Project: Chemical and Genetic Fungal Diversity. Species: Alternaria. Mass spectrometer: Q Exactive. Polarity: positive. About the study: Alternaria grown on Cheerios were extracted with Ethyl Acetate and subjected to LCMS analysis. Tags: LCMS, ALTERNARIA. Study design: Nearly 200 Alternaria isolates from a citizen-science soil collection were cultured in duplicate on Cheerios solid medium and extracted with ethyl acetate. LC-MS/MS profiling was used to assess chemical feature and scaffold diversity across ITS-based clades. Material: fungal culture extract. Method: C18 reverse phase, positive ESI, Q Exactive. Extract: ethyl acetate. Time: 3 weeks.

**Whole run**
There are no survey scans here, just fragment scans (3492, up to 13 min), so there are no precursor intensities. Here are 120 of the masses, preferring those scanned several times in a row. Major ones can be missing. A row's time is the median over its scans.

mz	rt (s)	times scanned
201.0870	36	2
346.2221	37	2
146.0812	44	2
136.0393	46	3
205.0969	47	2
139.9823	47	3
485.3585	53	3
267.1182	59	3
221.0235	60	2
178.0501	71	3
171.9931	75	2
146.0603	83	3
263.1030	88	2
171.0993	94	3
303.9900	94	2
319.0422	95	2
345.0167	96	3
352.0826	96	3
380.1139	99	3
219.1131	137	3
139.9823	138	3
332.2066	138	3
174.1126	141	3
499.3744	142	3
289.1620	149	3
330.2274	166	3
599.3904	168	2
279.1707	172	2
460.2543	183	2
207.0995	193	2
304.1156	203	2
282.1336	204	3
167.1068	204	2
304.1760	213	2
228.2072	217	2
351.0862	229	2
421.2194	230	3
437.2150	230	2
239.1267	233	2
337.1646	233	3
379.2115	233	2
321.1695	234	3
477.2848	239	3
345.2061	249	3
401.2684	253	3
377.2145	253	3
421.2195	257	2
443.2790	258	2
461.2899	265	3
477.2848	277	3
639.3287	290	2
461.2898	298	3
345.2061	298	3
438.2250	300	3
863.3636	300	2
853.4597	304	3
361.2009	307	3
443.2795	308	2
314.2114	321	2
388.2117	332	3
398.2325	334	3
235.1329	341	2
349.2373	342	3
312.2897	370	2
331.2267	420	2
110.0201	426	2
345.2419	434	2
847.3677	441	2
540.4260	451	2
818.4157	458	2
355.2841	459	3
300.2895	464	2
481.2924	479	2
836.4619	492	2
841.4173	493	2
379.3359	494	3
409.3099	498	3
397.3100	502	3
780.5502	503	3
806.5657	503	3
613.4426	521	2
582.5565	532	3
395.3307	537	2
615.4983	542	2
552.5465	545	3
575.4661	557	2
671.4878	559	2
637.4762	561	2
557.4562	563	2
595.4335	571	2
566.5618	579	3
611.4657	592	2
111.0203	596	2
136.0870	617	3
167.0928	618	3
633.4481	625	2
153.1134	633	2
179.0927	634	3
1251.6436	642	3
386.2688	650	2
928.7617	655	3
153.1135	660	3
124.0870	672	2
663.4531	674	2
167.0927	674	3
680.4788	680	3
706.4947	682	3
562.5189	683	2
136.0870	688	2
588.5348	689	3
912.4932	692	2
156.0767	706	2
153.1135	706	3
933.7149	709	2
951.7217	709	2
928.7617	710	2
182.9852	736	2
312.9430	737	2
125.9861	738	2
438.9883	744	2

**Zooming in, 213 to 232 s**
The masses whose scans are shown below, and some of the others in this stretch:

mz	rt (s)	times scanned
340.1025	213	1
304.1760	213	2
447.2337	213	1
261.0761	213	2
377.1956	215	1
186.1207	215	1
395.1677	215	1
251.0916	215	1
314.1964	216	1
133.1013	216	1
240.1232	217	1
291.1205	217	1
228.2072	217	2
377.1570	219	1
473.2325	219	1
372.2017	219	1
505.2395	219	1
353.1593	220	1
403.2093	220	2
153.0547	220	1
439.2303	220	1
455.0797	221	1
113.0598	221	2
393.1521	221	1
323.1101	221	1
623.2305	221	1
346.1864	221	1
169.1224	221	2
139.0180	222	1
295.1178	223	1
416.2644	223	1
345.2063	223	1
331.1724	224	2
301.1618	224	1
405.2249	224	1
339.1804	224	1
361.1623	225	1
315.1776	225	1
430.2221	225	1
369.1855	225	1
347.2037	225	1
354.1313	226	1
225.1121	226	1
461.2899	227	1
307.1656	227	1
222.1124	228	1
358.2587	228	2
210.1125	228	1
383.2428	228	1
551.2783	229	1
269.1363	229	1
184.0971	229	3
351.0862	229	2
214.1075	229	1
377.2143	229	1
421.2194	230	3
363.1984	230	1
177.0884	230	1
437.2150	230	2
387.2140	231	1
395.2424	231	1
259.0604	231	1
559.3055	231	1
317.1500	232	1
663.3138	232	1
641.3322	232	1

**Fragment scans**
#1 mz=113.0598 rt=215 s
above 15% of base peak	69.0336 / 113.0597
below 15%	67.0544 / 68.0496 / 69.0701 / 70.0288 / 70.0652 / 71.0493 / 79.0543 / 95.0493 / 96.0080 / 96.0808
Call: Composition C6H9O2+; not identified further.
Candidates for C6H10O3 [M+H-H2O]+, with the chance of each:
- (Hydroxyethyl)methacrylate, C=C(C)C(=O)OCCO: 0.39
- other: 0.61
Peak formulas, by exact mass:
- 113.0597 precursor
- 95.0493 C6H7O+ (loss of H2O)
- 71.0493 C4H7O+ (loss of C2H2O)
- 69.0701 C5H9+ (loss of CO2)
- 69.0336 C4H5O+ (loss of C2H4O)
- 67.0544 C5H7+ (loss of CH2O2)

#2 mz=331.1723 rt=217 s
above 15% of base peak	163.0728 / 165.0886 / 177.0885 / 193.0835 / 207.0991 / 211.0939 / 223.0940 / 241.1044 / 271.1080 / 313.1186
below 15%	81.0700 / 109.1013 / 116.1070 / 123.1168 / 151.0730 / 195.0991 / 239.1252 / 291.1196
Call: Best ion formula, uncertain: C12H23N6O5+. This scan alone may not settle the call.
Candidates, with the chance of each:
- COCN(COC)c1nc(NC=O)nc(N(COC)COC)n1 as [M+H]+: 0.06
- COCN(CO)c1nc(N(CO)COC)nc(N(CO)COC)n1 as [M+H-H2O]+: 0.04
- COCN(CO)c1nc(N(CO)CO)nc(N(COC)COC)n1 as [M+H-H2O]+: 0.03
- other: 0.87
Peak formulas, by exact mass:
- 241.1044 C8H13N6O3+ (loss of C4H10O2)
- 239.1252 C9H15N6O2+ (loss of C3H8O3)
- 211.0939 C7H11N6O2+ (loss of C5H12O3)
- 195.0991 C7H11N6O+ (loss of C5H12O4)
- 177.0885 C7H9N6+
- 165.0886 C6H9N6+ (loss of C6H14O5)
- 163.0728 C6H7N6+
- 116.1070 C6H14NO+
- 109.1013 C8H13+
- 81.0700 C6H9+

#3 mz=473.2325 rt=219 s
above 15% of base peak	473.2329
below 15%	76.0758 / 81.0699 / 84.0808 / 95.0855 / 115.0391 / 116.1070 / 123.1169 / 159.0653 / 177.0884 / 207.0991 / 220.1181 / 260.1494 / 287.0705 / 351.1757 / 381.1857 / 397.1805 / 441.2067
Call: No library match. Formula: undetermined. Mass differences fit CH4O to 441.2067. Small ions: 159.0653 C7H11O4+, 123.1169 C9H15+, 116.1070 C6H14NO+, 115.0391 C5H7O3+, 95.0855 C7H11+, 84.0808 C5H10N+, 81.0699 C6H9+, 76.0758 C3H10NO+.

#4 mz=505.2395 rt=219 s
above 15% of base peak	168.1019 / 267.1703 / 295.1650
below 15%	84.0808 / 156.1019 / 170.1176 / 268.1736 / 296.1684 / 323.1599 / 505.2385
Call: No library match. Formula: undetermined. Small ions: 170.1176 C9H16NO2+, 84.0808 C5H10N+.

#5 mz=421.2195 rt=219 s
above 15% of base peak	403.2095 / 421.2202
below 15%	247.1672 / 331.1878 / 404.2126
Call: Likely formula C21H34O7 ([M+Na]+, ion C21H34NaO7+).
Peak formulas, by exact mass:
- 421.2202 precursor
- 403.2095 C21H32NaO6+ (loss of H2O)
- 331.1878 C18H28NaO4+ (loss of C3H6O3)
- 247.1672 C14H24NaO2+ (loss of C7H10O5)

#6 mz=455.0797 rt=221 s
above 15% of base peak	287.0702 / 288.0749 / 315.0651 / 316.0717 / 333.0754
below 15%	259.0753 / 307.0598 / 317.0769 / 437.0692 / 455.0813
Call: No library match. Formula: undetermined.

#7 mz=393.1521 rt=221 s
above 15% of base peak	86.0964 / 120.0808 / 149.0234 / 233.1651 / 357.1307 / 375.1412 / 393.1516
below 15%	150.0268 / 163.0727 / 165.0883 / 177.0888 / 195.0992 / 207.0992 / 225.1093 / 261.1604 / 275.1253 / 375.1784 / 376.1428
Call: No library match. Formula: undetermined. Mass differences fit H2O to 375.1412, 2 H2O to 357.1307. Small ions: 120.0808 C8H10N+, 86.0964 C5H12N+. Commonly read as 120.0808 (phenylalanine immonium), 86.0964 (leucine or isoleucine immonium), though other structures fit.

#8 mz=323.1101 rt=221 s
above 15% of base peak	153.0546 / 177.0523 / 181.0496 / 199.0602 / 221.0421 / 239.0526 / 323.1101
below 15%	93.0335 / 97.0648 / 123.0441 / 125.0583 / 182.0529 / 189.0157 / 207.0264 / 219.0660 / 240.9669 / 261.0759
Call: Likely formula C14H20O7 ([M+Na]+, ion C14H20NaO7+).
Peak formulas, by exact mass:
- 323.1101 precursor
- 239.0526 C9H12NaO6+ (loss of C5H8O)
- 221.0421 C9H10NaO5+ (loss of C5H10O2)
- 219.0660 C12H11O4+
- 207.0264 C8H8NaO5+ (loss of C6H12O2)
- 199.0602 C9H11O5+ (loss of C5H9NaO2)
- 189.0157 C8H6NaO4+ (loss of C6H14O3)
- 181.0496 C9H9O4+ (loss of C5H11NaO3)
- 177.0523 C8H10NaO3+ (loss of C6H10O4)
- 153.0546 C8H9O3+ (loss of C6H11NaO4)
- 125.0583 C5H10NaO2+ (loss of C9H10O5)
- 123.0441 C7H7O2+
- 97.0648 C6H9O+
- 93.0335 C6H5O+

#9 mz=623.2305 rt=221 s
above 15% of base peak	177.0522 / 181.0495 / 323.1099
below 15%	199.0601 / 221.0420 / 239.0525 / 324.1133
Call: Comes out with scan 8, and together they fit one molecule, C14H20O7, as [M+Na]+ there and [2M+Na]+ here. So this ion is probably C28H40NaO14+.
Peak formulas, by exact mass:
- 323.1099 C14H20NaO7+
- 239.0525 C9H12NaO6+
- 221.0420 C9H10NaO5+
- 199.0601 C9H11O5+
- 181.0495 C9H9O4+
- 177.0522 C8H10NaO3+

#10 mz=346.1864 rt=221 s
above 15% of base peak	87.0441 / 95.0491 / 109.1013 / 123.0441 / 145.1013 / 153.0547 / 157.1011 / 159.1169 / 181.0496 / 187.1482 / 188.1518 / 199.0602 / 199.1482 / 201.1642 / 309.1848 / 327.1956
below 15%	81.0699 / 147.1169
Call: Likely formula C16H24O7 ([M+NH4]+, ion C16H28NO7+).
Peak formulas, by exact mass:
- 201.1642 C15H21+
- 199.1482 C15H19+
- 199.0602 C9H11O5+ (loss of C7H17NO2)
- 187.1482 C14H19+
- 181.0496 C9H9O4+
- 159.1169 C12H15+
- 157.1011 C12H13+
- 153.0547 C8H9O3+ (loss of C8H19NO4)
- 147.1169 C11H15+ (loss of C5H13NO7)
- 145.1013 C11H13+
- 123.0441 C7H7O2+
- 109.1013 C8H13+
- 95.0491 C6H7O+
- 87.0441 C4H7O2+
- 81.0699 C6H9+

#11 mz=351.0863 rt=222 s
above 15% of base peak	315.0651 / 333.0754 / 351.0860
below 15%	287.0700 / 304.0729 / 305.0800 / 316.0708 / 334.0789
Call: Likely formula C20H14O6 ([M+H]+, ion C20H15O6+).
Candidates for C20H14O6 [M+H]+, with the chance of each:
- 4,7,8,9,10-pentahydroxy-8,9-dihydro-7H-perylen-3-one, O=C1C=Cc2c3ccc(O)c4c3c(c3ccc(O)c1c23)C(O)C(O)C4O: 0.23
- Stemphyltoxin II, O=C1CCC2(O)c3c(ccc(O)c31)-c1ccc(O)c3c1C2C1OC1C3=O: 0.20
- Alteichin, O=C1CC(O)C2c3c(ccc(O)c31)-c1ccc(O)c3c1C2(O)C=CC3=O: 0.16
- other: 0.41
Peak formulas, by exact mass:
- 351.0860 precursor
- 333.0754 C20H13O5+ (loss of H2O)
- 315.0651 C20H11O4+ (loss of 2 H2O)
- 305.0800 C19H13O4+ (loss of CH2O2)
- 304.0729 C19H12O4+•
- 287.0700 C19H11O3+ (loss of CH2O2 + H2O)

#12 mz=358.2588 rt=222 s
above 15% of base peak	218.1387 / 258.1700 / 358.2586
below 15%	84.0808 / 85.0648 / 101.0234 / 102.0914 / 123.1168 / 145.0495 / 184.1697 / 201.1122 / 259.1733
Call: Likely formula C19H35NO5 ([M+H]+, ion C19H36NO5+).
Candidates for C19H35NO5 [M+H]+, with the chance of each:
- CCCCOC(=O)CCC(=O)OCCN1C(C)(C)CC(O)CC1(C)C (in silico): 0.20
- CC(C)COC(=O)CCC(=O)OCCN1C(C)(C)CC(O)CC1(C)C (in silico): 0.03
- other: 0.77
Peak formulas, by exact mass:
- 358.2586 precursor
- 258.1700 C13H24NO4+ (loss of C6H12O)
- 218.1387 C10H20NO4+ (loss of C9H16O)
- 201.1122 C10H17O4+ (loss of C9H19NO)
- 184.1697 C11H22NO+ (loss of C8H14O4)
- 145.0495 C6H9O4+
- 123.1168 C9H15+
- 102.0914 C5H12NO+
- 101.0234 C4H5O3+
- 85.0648 C5H9O+
- 84.0808 C5H10N+

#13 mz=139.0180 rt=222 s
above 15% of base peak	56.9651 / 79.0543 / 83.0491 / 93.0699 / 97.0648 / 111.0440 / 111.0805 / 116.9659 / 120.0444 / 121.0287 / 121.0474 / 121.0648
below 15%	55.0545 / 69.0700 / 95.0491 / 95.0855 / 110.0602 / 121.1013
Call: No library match. Formula: undetermined.

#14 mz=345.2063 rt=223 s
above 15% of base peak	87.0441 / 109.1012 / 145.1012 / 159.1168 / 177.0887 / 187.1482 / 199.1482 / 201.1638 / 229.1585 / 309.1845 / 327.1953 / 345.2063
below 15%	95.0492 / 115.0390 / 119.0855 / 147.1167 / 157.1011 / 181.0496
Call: Composition C21H29O4+; not identified further.
Peak formulas, by exact mass:
- 345.2063 precursor
- 327.1953 C21H27O3+ (loss of H2O)
- 309.1845 C21H25O2+ (loss of 2 H2O)
- 229.1585 C16H21O+ (loss of C5H8O3)
- 201.1638 C15H21+ (loss of C6H8O4)
- 199.1482 C15H19+ (loss of C6H10O4)
- 187.1482 C14H19+ (loss of C7H10O4)
- 181.0496 C9H9O4+ (loss of C12H20)
- 159.1168 C12H15+ (loss of C9H14O4)
- 157.1011 C12H13+ (loss of C9H16O4)
- 147.1167 C11H15+ (loss of C10H14O4)
- 145.1012 C11H13+
- 119.0855 C9H11+
- 115.0390 C5H7O3+
- 109.1012 C8H13+
- 95.0492 C6H7O+
- 87.0441 C4H7O2+

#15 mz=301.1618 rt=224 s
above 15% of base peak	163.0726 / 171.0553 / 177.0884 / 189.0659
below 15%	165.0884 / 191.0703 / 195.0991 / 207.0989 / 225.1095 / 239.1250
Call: Likely formula C11H20N6O4 ([M+H]+, ion C11H21N6O4+).
Candidates, with the chance of each:
- COCNc1nc(N(CO)COC)nc(N(CO)COC)n1 as [M+H-H2O]+: 0.18
- COCNc1nc(NC(C)=O)nc(N(COC)COC)n1 as [M+H]+: 0.07
- COCN(CO)c1nc(NCO)nc(N(COC)COC)n1 as [M+H-H2O]+: 0.06
- COCNc1nc(N(C)COC)nc(N(C=O)COC)n1 as [M+H]+: 0.04
- other: 0.65
Peak formulas, by exact mass:
- 239.1250 C9H15N6O2+ (loss of C2H6O2)
- 225.1095 C8H13N6O2+ (loss of C3H8O2)
- 207.0989 C8H11N6O+
- 195.0991 C7H11N6O+ (loss of C4H10O3)
- 165.0884 C6H9N6+ (loss of C5H12O4)
- 163.0726 C6H7N6+

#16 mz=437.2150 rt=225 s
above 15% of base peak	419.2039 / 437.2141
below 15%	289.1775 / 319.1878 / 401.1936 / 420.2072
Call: Likely formula C21H34O8 ([M+Na]+, ion C21H34NaO8+).
Peak formulas, by exact mass:
- 437.2141 precursor
- 419.2039 C21H32NaO7+ (loss of H2O)
- 319.1878 C17H28NaO4+ (loss of C4H6O4)
- 289.1775 C16H26NaO3+ (loss of C5H8O5)

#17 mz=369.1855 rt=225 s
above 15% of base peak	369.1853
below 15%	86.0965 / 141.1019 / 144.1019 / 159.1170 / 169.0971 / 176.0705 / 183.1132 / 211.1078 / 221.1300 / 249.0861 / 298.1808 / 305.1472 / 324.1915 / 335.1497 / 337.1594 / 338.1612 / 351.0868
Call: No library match. Formula: undetermined. Mass differences fit CH4O to 337.1594. Small ions: 169.0971 C8H13N2O2+, 159.1170 C12H15+, 144.1019 C7H14NO2+, 86.0965 C5H12N+.

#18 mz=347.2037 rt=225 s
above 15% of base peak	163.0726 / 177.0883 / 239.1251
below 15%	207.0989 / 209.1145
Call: Tentatively COCNc1nc(N(COC)COC)nc(N(COC)COC)n1 (C13H26N6O5, [M+H]+). Class: Triazines.
Candidates for C13H26N6O5 [M+H]+, with the chance of each:
- COCNc1nc(N(COC)COC)nc(N(COC)COC)n1: 0.69
- other: 0.31
Peak formulas, by exact mass:
- 177.0883 C7H9N6+
- 163.0726 C6H7N6+

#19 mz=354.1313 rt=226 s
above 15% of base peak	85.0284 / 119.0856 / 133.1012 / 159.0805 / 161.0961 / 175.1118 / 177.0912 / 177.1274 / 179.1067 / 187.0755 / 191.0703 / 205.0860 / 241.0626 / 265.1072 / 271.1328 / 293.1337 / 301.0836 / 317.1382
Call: Reads as calcium adduct ion (CaC11H26N2O8+).

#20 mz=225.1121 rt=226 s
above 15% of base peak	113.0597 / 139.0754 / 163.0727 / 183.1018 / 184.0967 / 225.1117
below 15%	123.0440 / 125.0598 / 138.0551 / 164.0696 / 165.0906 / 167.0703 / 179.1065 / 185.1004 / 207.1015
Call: Composition C12H17O4+; not identified further.

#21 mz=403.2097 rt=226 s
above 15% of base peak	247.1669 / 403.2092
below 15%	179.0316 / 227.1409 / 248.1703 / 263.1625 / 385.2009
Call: Likely formula C21H32O6 ([M+Na]+, ion C21H32NaO6+).
Peak formulas, by exact mass:
- 403.2092 precursor
- 263.1625 C14H24NaO3+ (loss of C7H8O3)
- 247.1669 C14H24NaO2+ (loss of C7H8O4)
- 227.1409 C14H20NaO+ (loss of C7H12O5)
- 179.0316 C7H8NaO4+

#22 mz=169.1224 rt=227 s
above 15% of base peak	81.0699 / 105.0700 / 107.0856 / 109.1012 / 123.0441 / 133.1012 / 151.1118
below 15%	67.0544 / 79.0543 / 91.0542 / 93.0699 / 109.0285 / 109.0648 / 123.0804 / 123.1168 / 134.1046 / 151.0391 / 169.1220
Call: Composition C10H17O2+; not identified further. Class: Lactones.
Peak formulas, by exact mass:
- 169.1220 precursor
- 151.1118 C10H15O+ (loss of H2O)
- 133.1012 C10H13+ (loss of 2 H2O)
- 123.1168 C9H15+ (loss of CH2O2)
- 123.0804 C8H11O+ (loss of C2H6O)
- 109.1012 C8H13+ (loss of C2H4O2)
- 109.0648 C7H9O+ (loss of C3H8O)
- 107.0856 C8H11+ (loss of C2H6O2)
- 105.0700 C8H9+
- 93.0699 C7H9+ (loss of C3H8O2)
- 91.0542 C7H7+
- 81.0699 C6H9+ (loss of C4H8O2)
- 79.0543 C6H7+ (loss of C4H10O2)
- 67.0544 C5H7+ (loss of C5H10O2)

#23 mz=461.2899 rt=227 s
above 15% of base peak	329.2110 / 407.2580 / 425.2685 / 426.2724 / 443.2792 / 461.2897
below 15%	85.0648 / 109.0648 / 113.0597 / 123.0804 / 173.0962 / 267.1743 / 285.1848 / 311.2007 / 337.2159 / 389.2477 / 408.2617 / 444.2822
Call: Composition C27H41O6+; not identified further. Class: Steroids and steroid derivatives.
Peak formulas, by exact mass:
- 461.2897 precursor
- 443.2792 C27H39O5+ (loss of H2O)
- 425.2685 C27H37O4+ (loss of 2 H2O)
- 407.2580 C27H35O3+ (loss of 3 H2O)
- 389.2477 C27H33O2+
- 329.2110 C21H29O3+ (loss of C6H12O3)
- 311.2007 C21H27O2+ (loss of C6H14O4)
- 285.1848 C19H25O2+ (loss of C8H16O4)
- 267.1743 C19H23O+ (loss of C8H18O5)
- 173.0962 C12H13O+
- 123.0804 C8H11O+
- 113.0597 C6H9O2+
- 109.0648 C7H9O+
- 85.0648 C5H9O+

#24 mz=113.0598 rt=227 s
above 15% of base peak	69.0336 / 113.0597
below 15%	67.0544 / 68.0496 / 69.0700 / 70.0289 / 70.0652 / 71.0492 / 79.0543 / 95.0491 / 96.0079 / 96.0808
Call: Composition C6H9O2+; not identified further.
Candidates for C6H10O3 [M+H-H2O]+, with the chance of each:
- (Hydroxyethyl)methacrylate, C=C(C)C(=O)OCCO: 0.39
- other: 0.61
Peak formulas, by exact mass:
- 113.0597 precursor
- 95.0491 C6H7O+ (loss of H2O)
- 71.0492 C4H7O+ (loss of C2H2O)
- 69.0700 C5H9+ (loss of CO2)
- 69.0336 C4H5O+ (loss of C2H4O)
- 67.0544 C5H7+ (loss of CH2O2)

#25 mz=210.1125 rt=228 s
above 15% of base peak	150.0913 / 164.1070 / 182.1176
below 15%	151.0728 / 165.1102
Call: Composition C11H16NO3+; not identified further.
Peak formulas, by exact mass:
- 182.1176 C10H16NO2+ (loss of CO)
- 164.1070 C10H14NO+ (loss of CH2O2)
- 150.0913 C9H12NO+ (loss of C2H4O2)

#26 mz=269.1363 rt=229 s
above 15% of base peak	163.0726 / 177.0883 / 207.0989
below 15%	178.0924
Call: Best ion formula, uncertain: C12H22NaO5+. Another ion of the same compound would help confirm this.
Peak formulas, by exact mass:
- 207.0989 C10H16NaO3+ (loss of C2H6O2)
- 177.0883 C9H14NaO2+ (loss of C3H8O3)
- 163.0726 C8H12NaO2+ (loss of C4H10O3)

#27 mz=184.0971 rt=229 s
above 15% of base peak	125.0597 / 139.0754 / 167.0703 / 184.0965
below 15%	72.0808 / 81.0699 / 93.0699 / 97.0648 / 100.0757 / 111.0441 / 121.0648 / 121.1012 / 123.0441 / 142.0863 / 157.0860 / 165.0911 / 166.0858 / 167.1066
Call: Composition C9H14NO3+; not identified further.
Peak formulas, by exact mass:
- 184.0965 precursor
- 167.0703 C9H11O3+ (loss of NH3)
- 166.0858 C9H12NO2+ (loss of H2O)
- 157.0860 C8H13O3+ (loss of HCN)
- 142.0863 C7H12NO2+ (loss of C2H2O)
- 139.0754 C8H11O2+ (loss of CH3NO)
- 125.0597 C7H9O2+ (loss of C2H5NO)
- 123.0441 C7H7O2+ (loss of C2H7NO)
- 121.0648 C8H9O+ (loss of CH5NO2)
- 111.0441 C6H7O2+ (loss of C3H7NO)
- 100.0757 C5H10NO+ (loss of C4H4O2)
- 97.0648 C6H9O+ (loss of C3H5NO2)
- 93.0699 C7H9+ (loss of C2H5NO3)
- 81.0699 C6H9+ (loss of C3H5NO3)
- 72.0808 C4H10N+ (loss of C5H4O3)

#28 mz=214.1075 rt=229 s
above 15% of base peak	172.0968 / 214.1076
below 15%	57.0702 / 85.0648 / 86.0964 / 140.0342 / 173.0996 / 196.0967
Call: Composition C10H16NO4+; not identified further.
Peak formulas, by exact mass:
- 214.1076 precursor
- 196.0967 C10H14NO3+ (loss of H2O)
- 172.0968 C8H14NO3+ (loss of C2H2O)
- 140.0342 C6H6NO3+ (loss of C4H10O)
- 86.0964 C5H12N+ (loss of C5H4O4)
- 85.0648 C5H9O+ (loss of C5H7NO3)
- 57.0702 C4H9+ (loss of C6H7NO4)

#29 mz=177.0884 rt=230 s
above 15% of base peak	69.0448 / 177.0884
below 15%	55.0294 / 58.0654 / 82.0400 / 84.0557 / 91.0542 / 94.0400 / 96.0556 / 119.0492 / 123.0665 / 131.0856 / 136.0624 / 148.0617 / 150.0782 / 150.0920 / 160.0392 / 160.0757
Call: Best ion formula, uncertain: C7H9N6+.
Peak formulas, by exact mass:
- 177.0884 precursor
- 150.0782 C6H8N5+ (loss of HCN)
- 148.0617 C6H6N5+ (loss of CH3N)
- 136.0624 C5H6N5+ (loss of C2H3N)
- 123.0665 C5H7N4+ (loss of C2H2N2)
- 96.0556 C4H6N3+ (loss of C3H3N3)
- 94.0400 C4H4N3+ (loss of C3H5N3)
- 84.0557 C3H6N3+ (loss of C4H3N3)
- 82.0400 C3H4N3+ (loss of C4H5N3)
- 69.0448 C3H5N2+ (loss of C4H4N4)
- 55.0294 C2H3N2+ (loss of C5H6N4)

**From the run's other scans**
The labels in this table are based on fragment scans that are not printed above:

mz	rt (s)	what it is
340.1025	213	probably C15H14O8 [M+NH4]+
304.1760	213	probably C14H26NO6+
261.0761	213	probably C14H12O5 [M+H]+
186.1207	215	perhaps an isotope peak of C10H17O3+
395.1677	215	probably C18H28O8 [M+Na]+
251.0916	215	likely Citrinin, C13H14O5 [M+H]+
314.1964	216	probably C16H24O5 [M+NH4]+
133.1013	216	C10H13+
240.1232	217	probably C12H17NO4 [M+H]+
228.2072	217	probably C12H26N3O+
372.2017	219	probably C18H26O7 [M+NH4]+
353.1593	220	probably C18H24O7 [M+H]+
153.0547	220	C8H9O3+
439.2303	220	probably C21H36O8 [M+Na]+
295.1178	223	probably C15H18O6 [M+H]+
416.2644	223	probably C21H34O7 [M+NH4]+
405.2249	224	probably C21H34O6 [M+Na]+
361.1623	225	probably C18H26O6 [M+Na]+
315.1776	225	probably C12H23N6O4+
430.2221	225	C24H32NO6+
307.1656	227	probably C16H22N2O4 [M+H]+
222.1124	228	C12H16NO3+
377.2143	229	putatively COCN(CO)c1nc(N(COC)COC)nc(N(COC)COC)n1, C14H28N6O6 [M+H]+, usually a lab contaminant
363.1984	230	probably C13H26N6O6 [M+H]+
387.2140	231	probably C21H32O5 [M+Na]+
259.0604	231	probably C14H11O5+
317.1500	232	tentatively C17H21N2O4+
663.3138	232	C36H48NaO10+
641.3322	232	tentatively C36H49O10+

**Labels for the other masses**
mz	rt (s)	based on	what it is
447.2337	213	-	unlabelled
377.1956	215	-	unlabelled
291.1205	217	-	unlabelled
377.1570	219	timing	probably [M+Na]+ of the molecule that gives 372.2017 (C18H26O7)
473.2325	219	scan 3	unlabelled
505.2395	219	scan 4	unlabelled
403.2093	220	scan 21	probably C21H32O6 [M+Na]+
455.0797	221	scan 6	unlabelled
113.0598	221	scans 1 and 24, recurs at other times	C6H9O2+ (perhaps background, or a peak's tail)
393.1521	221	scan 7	unlabelled
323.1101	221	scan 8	probably C14H20O7 [M+Na]+
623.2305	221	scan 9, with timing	probably [2M+Na]+ of the molecule that gives 323.1101 (C14H20O7)
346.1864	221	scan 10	probably C16H24O7 [M+NH4]+
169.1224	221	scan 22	C10H17O2+
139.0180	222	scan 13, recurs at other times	unlabelled (perhaps background, or a peak's tail)
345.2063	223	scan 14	C21H29O4+
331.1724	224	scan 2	tentatively C12H23N6O5+
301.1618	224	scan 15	probably C11H20N6O4 [M+H]+
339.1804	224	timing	probably [M+H]+ of the molecule that gives 361.1623 (C18H26O6)
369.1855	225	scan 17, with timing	probably [M+Na]+ of the molecule that gives 347.2037 (tentatively COCNc1nc(N(COC)COC)nc(N(COC)COC)n1), usually a lab contaminant
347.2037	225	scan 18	tentatively COCNc1nc(N(COC)COC)nc(N(COC)COC)n1, C13H26N6O5 [M+H]+, usually a lab contaminant
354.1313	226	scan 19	probably a calcium adduct ion
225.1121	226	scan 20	probably C12H17O4+
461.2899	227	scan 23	C27H41O6+
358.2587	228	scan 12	probably C19H35NO5 [M+H]+
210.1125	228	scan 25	C11H16NO3+
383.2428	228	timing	probably [M+H]+ of the molecule that gives 405.2249 (C21H34O6)
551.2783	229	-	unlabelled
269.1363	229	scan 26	tentatively C12H22NaO5+
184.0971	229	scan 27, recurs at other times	C9H14NO3+ (perhaps background, or a peak's tail)
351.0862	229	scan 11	probably C20H14O6 [M+H]+
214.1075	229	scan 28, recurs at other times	C10H16NO4+ (perhaps background, or a peak's tail)
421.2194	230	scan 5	probably C21H34O7 [M+Na]+
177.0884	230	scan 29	tentatively C7H9N6+
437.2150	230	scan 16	probably C21H34O8 [M+Na]+
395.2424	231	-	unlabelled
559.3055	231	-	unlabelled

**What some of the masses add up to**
- At 219 s, 2 masses probably come from one molecule, C18H26O7: 372.2017 [M+NH4]+ and 377.1570 [M+Na]+.
- At 221 s, 2 masses probably come from one molecule, C14H20O7: 323.1101 [M+Na]+ and 623.2305 [2M+Na]+.
- At 224 s, 2 masses probably come from one molecule, C21H34O6: 405.2249 [M+Na]+ and 383.2428 [M+H]+.
- At 225 s, 2 masses probably come from one molecule, C18H26O6: 361.1623 [M+Na]+ and 339.1804 [M+H]+.
- At 225 s, 2 masses probably come from one molecule, tentatively COCNc1nc(N(COC)COC)nc(N(COC)COC)n1 (C13H26N6O5), usually a lab contaminant: 347.2037 [M+H]+ and 369.1855 [M+Na]+.